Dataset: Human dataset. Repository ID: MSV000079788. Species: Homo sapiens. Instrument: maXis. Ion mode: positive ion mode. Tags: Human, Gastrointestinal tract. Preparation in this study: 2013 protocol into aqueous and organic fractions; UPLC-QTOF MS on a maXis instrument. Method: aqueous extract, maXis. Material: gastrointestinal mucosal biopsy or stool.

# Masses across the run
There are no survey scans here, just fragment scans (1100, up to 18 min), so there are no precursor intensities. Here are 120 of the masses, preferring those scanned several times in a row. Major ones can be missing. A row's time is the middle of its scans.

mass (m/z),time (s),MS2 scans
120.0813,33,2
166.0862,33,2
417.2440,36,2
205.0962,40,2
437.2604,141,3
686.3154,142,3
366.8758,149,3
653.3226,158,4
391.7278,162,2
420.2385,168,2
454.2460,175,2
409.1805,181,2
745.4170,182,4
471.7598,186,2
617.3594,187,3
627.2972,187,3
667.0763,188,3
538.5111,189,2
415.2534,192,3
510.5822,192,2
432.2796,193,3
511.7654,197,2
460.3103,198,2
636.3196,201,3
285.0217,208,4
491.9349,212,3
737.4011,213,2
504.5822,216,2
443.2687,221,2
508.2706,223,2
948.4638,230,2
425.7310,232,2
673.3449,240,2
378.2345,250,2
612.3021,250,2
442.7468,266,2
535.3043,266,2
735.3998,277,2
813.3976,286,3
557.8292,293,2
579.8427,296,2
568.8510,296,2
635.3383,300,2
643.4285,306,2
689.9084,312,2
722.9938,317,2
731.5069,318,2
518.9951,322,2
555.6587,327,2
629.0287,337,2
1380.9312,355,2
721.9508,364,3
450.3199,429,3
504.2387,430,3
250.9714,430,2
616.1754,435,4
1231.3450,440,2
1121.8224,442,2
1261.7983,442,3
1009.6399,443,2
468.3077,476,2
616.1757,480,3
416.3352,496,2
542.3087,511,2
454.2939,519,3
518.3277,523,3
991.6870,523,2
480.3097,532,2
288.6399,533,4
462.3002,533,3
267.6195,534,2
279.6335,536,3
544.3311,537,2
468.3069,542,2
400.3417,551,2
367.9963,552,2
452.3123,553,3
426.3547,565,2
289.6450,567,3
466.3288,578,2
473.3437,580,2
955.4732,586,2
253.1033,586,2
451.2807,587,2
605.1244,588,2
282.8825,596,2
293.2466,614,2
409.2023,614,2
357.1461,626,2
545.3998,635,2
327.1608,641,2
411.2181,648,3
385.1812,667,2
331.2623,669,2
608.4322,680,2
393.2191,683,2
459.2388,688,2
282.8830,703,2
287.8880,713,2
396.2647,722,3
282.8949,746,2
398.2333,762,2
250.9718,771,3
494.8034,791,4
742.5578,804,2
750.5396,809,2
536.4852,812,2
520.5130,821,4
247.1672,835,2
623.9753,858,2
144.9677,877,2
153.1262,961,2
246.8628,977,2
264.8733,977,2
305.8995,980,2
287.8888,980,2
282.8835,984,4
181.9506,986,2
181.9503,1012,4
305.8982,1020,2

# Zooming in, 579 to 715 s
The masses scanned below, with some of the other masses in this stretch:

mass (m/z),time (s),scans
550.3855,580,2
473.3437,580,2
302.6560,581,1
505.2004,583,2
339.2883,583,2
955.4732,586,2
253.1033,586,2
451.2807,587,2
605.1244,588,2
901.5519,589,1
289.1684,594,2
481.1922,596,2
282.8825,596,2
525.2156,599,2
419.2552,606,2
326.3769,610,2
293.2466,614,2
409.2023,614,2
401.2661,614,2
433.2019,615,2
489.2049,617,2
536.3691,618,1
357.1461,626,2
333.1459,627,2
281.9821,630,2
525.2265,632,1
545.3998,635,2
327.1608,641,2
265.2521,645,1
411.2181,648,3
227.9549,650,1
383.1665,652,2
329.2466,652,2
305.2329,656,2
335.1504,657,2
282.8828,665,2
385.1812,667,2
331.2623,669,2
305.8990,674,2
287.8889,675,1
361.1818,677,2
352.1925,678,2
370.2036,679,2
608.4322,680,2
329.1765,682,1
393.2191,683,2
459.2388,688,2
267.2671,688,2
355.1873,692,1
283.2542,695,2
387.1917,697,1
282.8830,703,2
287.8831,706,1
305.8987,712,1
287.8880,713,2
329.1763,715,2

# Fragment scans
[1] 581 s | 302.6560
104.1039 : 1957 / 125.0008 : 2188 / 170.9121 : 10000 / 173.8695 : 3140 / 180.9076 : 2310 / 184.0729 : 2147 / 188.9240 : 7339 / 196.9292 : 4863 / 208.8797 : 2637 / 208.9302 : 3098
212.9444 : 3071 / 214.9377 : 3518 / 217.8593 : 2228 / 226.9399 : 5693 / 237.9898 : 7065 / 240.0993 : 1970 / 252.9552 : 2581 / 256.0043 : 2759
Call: Likely inorganic or metal-containing ion.

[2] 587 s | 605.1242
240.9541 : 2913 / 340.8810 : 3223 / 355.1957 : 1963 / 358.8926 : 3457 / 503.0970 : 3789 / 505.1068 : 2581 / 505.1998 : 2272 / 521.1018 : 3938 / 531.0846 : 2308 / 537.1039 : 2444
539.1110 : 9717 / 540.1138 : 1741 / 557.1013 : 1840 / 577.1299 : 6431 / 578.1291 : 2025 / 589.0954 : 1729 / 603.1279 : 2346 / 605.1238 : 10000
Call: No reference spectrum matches. Candidate ion formulas, none certain: C18H31N4O15P2+ 0.28. Neutral losses: CO to 577.1299.

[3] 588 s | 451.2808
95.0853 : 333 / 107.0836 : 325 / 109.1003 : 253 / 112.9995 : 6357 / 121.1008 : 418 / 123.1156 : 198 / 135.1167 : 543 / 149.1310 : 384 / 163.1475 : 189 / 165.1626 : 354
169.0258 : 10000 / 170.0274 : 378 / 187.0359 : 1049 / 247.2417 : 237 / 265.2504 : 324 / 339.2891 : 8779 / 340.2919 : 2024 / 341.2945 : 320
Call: [M+H]+ of C22H43O7P; a weak lead is CCCCCCCCC=CCCCCCCCC(=O)OCC(O)COP(=O)(O)OC or something close to it. Likely class: Glycerophospholipids.
Peak formulas, by exact mass:
112.9995 = CH6O4P+
121.1008 = C9H13+
135.1167 = C10H15+
169.0258 = C4H10O5P+
187.0359 = C4H12O6P+
339.2891 = C21H39O3+

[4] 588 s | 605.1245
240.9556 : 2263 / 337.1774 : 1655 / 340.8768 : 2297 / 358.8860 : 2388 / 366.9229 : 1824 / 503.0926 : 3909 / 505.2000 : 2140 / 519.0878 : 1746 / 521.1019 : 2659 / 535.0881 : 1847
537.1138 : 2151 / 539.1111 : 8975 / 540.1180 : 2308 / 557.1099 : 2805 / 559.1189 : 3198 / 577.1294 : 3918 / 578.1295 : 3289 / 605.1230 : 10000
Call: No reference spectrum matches. No confident formula. Neutral losses: CO to 577.1294, CH2O2 to 559.1189.

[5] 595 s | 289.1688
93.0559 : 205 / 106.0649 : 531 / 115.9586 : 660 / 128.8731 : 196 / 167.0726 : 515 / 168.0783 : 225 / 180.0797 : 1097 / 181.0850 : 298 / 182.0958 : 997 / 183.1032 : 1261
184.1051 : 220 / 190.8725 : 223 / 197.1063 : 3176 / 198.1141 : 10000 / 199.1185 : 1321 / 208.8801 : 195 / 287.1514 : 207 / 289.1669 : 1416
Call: [M+H]+ of C20H20N2; best candidate, uncertain: DTPD, Cc1ccccc1Nc1ccc(Nc2ccccc2C)cc1. Likely class: Benzene and substituted derivatives.
Candidates for C20H20N2 [M+H]+, with the chance of each:
DTPD, Cc1ccccc1Nc1ccc(Nc2ccccc2C)cc1 67%
1-N,4-N-bis(4-methylphenyl)benzene-1,4-diamine, Cc1ccc(Nc2ccc(Nc3ccc(C)cc3)cc2)cc1 8%
1-N,4-N-bis(3-methylphenyl)benzene-1,4-diamine, Cc1cccc(Nc2ccc(Nc3cccc(C)c3)cc2)c1 3%
something else 22%
Peak formulas, by exact mass:
106.0649 = C7H8N+
180.0797 = C13H10N+
182.0958 = C13H12N+
183.1032 = C13H13N+•
197.1063 = C13H13N2+ loss of C7H8
198.1141 = C13H14N2+•
289.1669 = C20H21N2+ (precursor)

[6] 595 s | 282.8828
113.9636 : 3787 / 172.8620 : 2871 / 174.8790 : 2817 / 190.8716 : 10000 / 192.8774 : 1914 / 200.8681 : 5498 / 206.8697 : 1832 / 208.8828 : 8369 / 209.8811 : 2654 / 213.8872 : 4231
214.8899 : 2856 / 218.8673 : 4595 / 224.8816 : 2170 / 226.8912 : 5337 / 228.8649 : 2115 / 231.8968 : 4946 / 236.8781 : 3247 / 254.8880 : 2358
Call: Likely inorganic or metal-containing ion.

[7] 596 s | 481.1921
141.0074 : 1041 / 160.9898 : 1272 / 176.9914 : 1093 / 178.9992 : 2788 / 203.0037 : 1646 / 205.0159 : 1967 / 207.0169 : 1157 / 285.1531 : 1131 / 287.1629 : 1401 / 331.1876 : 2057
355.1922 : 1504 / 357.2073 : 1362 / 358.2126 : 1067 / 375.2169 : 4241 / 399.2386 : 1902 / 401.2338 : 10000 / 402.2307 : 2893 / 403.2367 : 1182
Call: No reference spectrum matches. No confident formula. Neutral losses: SO3 to 401.2338.

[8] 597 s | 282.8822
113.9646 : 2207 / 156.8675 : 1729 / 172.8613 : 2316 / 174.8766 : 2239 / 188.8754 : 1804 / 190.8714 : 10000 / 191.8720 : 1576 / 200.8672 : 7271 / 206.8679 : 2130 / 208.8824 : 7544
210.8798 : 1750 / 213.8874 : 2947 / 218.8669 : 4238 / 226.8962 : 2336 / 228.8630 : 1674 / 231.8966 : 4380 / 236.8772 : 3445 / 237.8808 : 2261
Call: Likely inorganic or metal-containing ion.

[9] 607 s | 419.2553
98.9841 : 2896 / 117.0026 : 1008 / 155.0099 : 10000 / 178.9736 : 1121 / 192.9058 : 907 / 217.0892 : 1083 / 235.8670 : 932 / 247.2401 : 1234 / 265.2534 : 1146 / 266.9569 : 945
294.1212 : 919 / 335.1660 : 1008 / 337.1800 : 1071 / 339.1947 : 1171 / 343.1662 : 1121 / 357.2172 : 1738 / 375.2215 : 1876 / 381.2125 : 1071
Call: Best ion formula, uncertain: C21H40O6P+.
Candidates for C21H39O6P [M+H]+, with the chance of each:
CPA(18:1(9Z)/0:0), CCCCCCCCC=CCCCCCCCC(=O)OCC1COP(=O)(O)O1 40%
CPA(18:1(11Z)/0:0), CCCCCCC=CCCCCCCCCCC(=O)OCC1COP(=O)(O)O1 8%
something else 52%
Peak formulas, by exact mass:
98.9841 = H4O4P+
155.0099 = C3H8O5P+
178.9736 = C4H4O6P+
247.2401 = C18H31+
357.2172 = C19H34O4P+ loss of C2H6O2

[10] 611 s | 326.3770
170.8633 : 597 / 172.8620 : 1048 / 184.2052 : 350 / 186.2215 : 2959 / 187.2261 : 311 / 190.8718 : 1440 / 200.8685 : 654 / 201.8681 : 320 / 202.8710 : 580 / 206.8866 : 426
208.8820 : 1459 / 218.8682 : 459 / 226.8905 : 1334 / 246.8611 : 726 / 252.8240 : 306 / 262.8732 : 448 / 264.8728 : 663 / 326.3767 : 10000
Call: [M]+ of C22H48N; a weak lead is Didecyl-dimethylammonium, CCCCCCCCCC[N+](C)(C)CCCCCCCCCC or something close to it.

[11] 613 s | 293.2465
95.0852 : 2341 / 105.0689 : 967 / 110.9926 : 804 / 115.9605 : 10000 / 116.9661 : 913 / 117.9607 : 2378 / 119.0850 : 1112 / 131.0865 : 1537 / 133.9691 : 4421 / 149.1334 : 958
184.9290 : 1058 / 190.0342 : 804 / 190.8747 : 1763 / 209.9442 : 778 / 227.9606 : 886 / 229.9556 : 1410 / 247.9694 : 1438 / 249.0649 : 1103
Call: Best ion formula, uncertain: C19H33O2+. This scan alone may not settle the call. Much of the strong signal is not assigned to this ion.

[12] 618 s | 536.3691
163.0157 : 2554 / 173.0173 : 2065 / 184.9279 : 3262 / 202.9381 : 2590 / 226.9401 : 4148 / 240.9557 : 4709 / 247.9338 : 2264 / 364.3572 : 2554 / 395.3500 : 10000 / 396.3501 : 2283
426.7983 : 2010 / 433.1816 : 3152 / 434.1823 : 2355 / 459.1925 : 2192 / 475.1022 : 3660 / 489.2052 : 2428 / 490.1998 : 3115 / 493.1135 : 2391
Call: Best ion formula, uncertain: C27H55NO7P+. Much of the strong signal is not assigned to this ion.

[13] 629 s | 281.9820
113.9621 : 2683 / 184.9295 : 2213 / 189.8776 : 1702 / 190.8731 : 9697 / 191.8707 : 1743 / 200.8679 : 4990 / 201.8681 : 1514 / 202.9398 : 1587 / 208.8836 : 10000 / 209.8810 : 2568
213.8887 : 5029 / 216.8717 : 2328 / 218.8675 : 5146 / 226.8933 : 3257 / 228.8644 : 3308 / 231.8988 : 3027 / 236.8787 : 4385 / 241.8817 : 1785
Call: Likely inorganic or metal-containing ion.

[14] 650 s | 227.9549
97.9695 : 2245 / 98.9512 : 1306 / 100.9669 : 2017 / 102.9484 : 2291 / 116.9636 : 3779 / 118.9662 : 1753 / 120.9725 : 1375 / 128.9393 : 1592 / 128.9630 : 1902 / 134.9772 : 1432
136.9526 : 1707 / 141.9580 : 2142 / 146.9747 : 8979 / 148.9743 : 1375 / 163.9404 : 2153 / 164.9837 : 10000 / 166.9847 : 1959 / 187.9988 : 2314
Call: Likely inorganic or metal-containing ion.

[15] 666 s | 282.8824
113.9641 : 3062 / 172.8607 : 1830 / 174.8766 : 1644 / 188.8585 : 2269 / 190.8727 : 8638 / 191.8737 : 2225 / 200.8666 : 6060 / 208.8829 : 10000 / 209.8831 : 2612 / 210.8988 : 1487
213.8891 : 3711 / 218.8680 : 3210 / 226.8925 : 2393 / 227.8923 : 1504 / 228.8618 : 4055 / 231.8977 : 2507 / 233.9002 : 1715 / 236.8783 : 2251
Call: Likely inorganic or metal-containing ion.

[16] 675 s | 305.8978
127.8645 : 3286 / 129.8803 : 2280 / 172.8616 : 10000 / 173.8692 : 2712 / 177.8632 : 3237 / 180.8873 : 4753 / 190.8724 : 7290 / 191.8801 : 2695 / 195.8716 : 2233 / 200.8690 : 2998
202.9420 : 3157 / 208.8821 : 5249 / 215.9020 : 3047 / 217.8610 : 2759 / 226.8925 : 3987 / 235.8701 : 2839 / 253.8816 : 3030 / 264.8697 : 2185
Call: Likely inorganic or metal-containing ion.

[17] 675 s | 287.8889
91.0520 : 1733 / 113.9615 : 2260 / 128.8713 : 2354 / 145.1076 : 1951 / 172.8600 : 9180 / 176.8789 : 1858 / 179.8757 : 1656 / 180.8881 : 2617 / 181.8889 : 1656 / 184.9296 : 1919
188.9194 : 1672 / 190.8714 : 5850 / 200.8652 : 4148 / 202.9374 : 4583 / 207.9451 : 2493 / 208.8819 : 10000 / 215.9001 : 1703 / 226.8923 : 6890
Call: Likely inorganic or metal-containing ion.

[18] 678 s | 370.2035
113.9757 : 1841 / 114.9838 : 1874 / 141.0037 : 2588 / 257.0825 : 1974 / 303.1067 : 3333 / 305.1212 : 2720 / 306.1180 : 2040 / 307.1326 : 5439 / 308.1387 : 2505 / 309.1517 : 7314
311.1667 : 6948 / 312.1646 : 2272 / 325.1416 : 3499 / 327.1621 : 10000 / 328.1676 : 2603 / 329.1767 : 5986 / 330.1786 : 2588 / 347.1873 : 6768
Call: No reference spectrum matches. Candidate ion formulas, none certain: C19H32NO4S+ 0.21.

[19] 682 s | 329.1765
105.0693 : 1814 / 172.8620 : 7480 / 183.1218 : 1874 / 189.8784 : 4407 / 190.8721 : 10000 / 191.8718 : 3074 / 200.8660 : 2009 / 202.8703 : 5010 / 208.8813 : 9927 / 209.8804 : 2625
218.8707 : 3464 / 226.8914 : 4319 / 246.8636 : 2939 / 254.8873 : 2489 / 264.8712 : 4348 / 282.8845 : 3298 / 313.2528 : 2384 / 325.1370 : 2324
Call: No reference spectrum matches. No confident formula. Small ions: 105.0693 C8H9+.

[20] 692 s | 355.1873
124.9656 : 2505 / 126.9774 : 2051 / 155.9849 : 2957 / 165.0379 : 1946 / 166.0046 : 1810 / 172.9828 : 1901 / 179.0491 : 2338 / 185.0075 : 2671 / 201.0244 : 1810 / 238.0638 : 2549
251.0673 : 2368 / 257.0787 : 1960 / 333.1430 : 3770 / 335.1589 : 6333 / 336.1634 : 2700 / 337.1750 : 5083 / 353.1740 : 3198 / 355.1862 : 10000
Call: Best ion formula, uncertain: C20H28NaO4+. Much of the strong signal is not assigned to this ion.

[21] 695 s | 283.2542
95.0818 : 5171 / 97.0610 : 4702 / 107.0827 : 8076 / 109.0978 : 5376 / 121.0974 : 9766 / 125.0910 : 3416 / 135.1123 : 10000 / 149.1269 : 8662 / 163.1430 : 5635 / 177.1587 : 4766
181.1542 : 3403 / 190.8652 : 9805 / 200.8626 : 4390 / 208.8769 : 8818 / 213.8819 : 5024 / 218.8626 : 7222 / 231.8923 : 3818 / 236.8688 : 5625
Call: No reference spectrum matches. No confident formula.

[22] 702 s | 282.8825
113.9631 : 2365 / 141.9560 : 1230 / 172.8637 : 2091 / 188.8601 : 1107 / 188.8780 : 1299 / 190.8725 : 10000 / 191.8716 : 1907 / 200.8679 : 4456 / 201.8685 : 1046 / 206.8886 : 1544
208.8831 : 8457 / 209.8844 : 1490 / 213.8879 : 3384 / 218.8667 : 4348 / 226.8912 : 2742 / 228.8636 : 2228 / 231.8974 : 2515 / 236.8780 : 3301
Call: Likely inorganic or metal-containing ion.

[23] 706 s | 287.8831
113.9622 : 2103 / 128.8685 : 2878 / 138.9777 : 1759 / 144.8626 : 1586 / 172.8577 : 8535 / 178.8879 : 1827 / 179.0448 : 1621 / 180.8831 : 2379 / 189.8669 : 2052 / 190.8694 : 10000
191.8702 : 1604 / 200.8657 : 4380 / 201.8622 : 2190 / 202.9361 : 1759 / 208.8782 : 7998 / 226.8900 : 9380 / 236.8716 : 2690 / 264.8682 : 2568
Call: Likely inorganic or metal-containing ion.

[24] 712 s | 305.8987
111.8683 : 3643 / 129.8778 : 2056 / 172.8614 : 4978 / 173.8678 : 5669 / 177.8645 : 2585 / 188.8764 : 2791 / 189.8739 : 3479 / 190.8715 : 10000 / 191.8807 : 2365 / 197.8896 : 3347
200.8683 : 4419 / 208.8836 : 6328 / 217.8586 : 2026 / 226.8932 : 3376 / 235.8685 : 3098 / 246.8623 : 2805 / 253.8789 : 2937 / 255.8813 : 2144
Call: Likely inorganic or metal-containing ion.

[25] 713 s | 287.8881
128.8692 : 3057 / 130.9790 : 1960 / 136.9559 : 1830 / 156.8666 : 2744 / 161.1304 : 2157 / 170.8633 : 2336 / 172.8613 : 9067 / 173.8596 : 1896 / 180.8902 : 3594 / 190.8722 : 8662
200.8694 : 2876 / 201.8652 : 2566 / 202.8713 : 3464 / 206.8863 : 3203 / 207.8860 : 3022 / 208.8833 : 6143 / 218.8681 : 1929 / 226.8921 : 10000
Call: Likely inorganic or metal-containing ion.

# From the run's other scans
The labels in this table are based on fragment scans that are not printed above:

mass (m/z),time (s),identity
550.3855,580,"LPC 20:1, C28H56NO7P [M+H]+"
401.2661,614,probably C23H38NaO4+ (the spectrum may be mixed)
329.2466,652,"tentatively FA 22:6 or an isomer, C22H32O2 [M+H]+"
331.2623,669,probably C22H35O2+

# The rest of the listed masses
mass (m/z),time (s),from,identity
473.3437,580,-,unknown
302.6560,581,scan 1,probably an inorganic or metal-containing ion
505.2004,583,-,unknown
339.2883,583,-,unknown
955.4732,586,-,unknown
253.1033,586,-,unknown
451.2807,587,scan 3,"tentatively CCCCCCCCC=CCCCCCCCC(=O)OCC(O)COP(=O)(O)OC or an isomer, C22H43O7P [M+H]+"
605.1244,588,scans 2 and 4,unknown
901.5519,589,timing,probably [2M+H]+ of the molecule that gives 451.2807 (tentatively CCCCCCCCC=CCCCCCCCC(=O)OCC(O)COP(=O)(O)OC or an isomer)
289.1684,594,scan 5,"tentatively DTPD, C20H20N2 [M+H]+, usually a lab contaminant"
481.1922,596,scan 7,unknown
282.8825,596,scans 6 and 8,probably an inorganic or metal-containing ion
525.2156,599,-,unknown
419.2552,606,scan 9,tentatively C21H40O6P+
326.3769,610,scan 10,"tentatively Didecyl-dimethylammonium or an isomer, C22H48N [M]+, usually a lab contaminant"
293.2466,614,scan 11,tentatively C19H33O2+ (the spectrum may be mixed)
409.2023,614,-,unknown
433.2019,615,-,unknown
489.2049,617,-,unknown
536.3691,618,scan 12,tentatively C27H55NO7P+ (the spectrum may be mixed)
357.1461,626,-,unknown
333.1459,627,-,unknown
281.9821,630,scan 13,probably an inorganic or metal-containing ion
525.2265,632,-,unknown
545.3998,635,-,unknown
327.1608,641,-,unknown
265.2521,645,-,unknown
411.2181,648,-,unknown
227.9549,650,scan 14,probably an inorganic or metal-containing ion
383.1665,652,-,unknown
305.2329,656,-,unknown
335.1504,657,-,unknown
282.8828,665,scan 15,probably an inorganic or metal-containing ion
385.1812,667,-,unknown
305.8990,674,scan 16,probably an inorganic or metal-containing ion
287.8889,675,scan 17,probably an inorganic or metal-containing ion
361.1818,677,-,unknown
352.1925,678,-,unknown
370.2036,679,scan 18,unknown
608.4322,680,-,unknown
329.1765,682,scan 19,unknown
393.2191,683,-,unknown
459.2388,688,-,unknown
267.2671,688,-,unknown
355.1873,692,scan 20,tentatively C20H28NaO4+ (the spectrum may be mixed)
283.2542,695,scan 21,unknown
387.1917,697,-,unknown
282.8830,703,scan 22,probably an inorganic or metal-containing ion
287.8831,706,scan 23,probably an inorganic or metal-containing ion
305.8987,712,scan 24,probably an inorganic or metal-containing ion
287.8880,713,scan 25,probably an inorganic or metal-containing ion
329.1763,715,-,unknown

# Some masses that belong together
- At 587 s, 2 masses probably come from one molecule, tentatively CCCCCCCCC=CCCCCCCCC(=O)OCC(O)COP(=O)(O)OC or an isomer (C22H43O7P): 451.2807 [M+H]+ and 901.5519 [2M+H]+.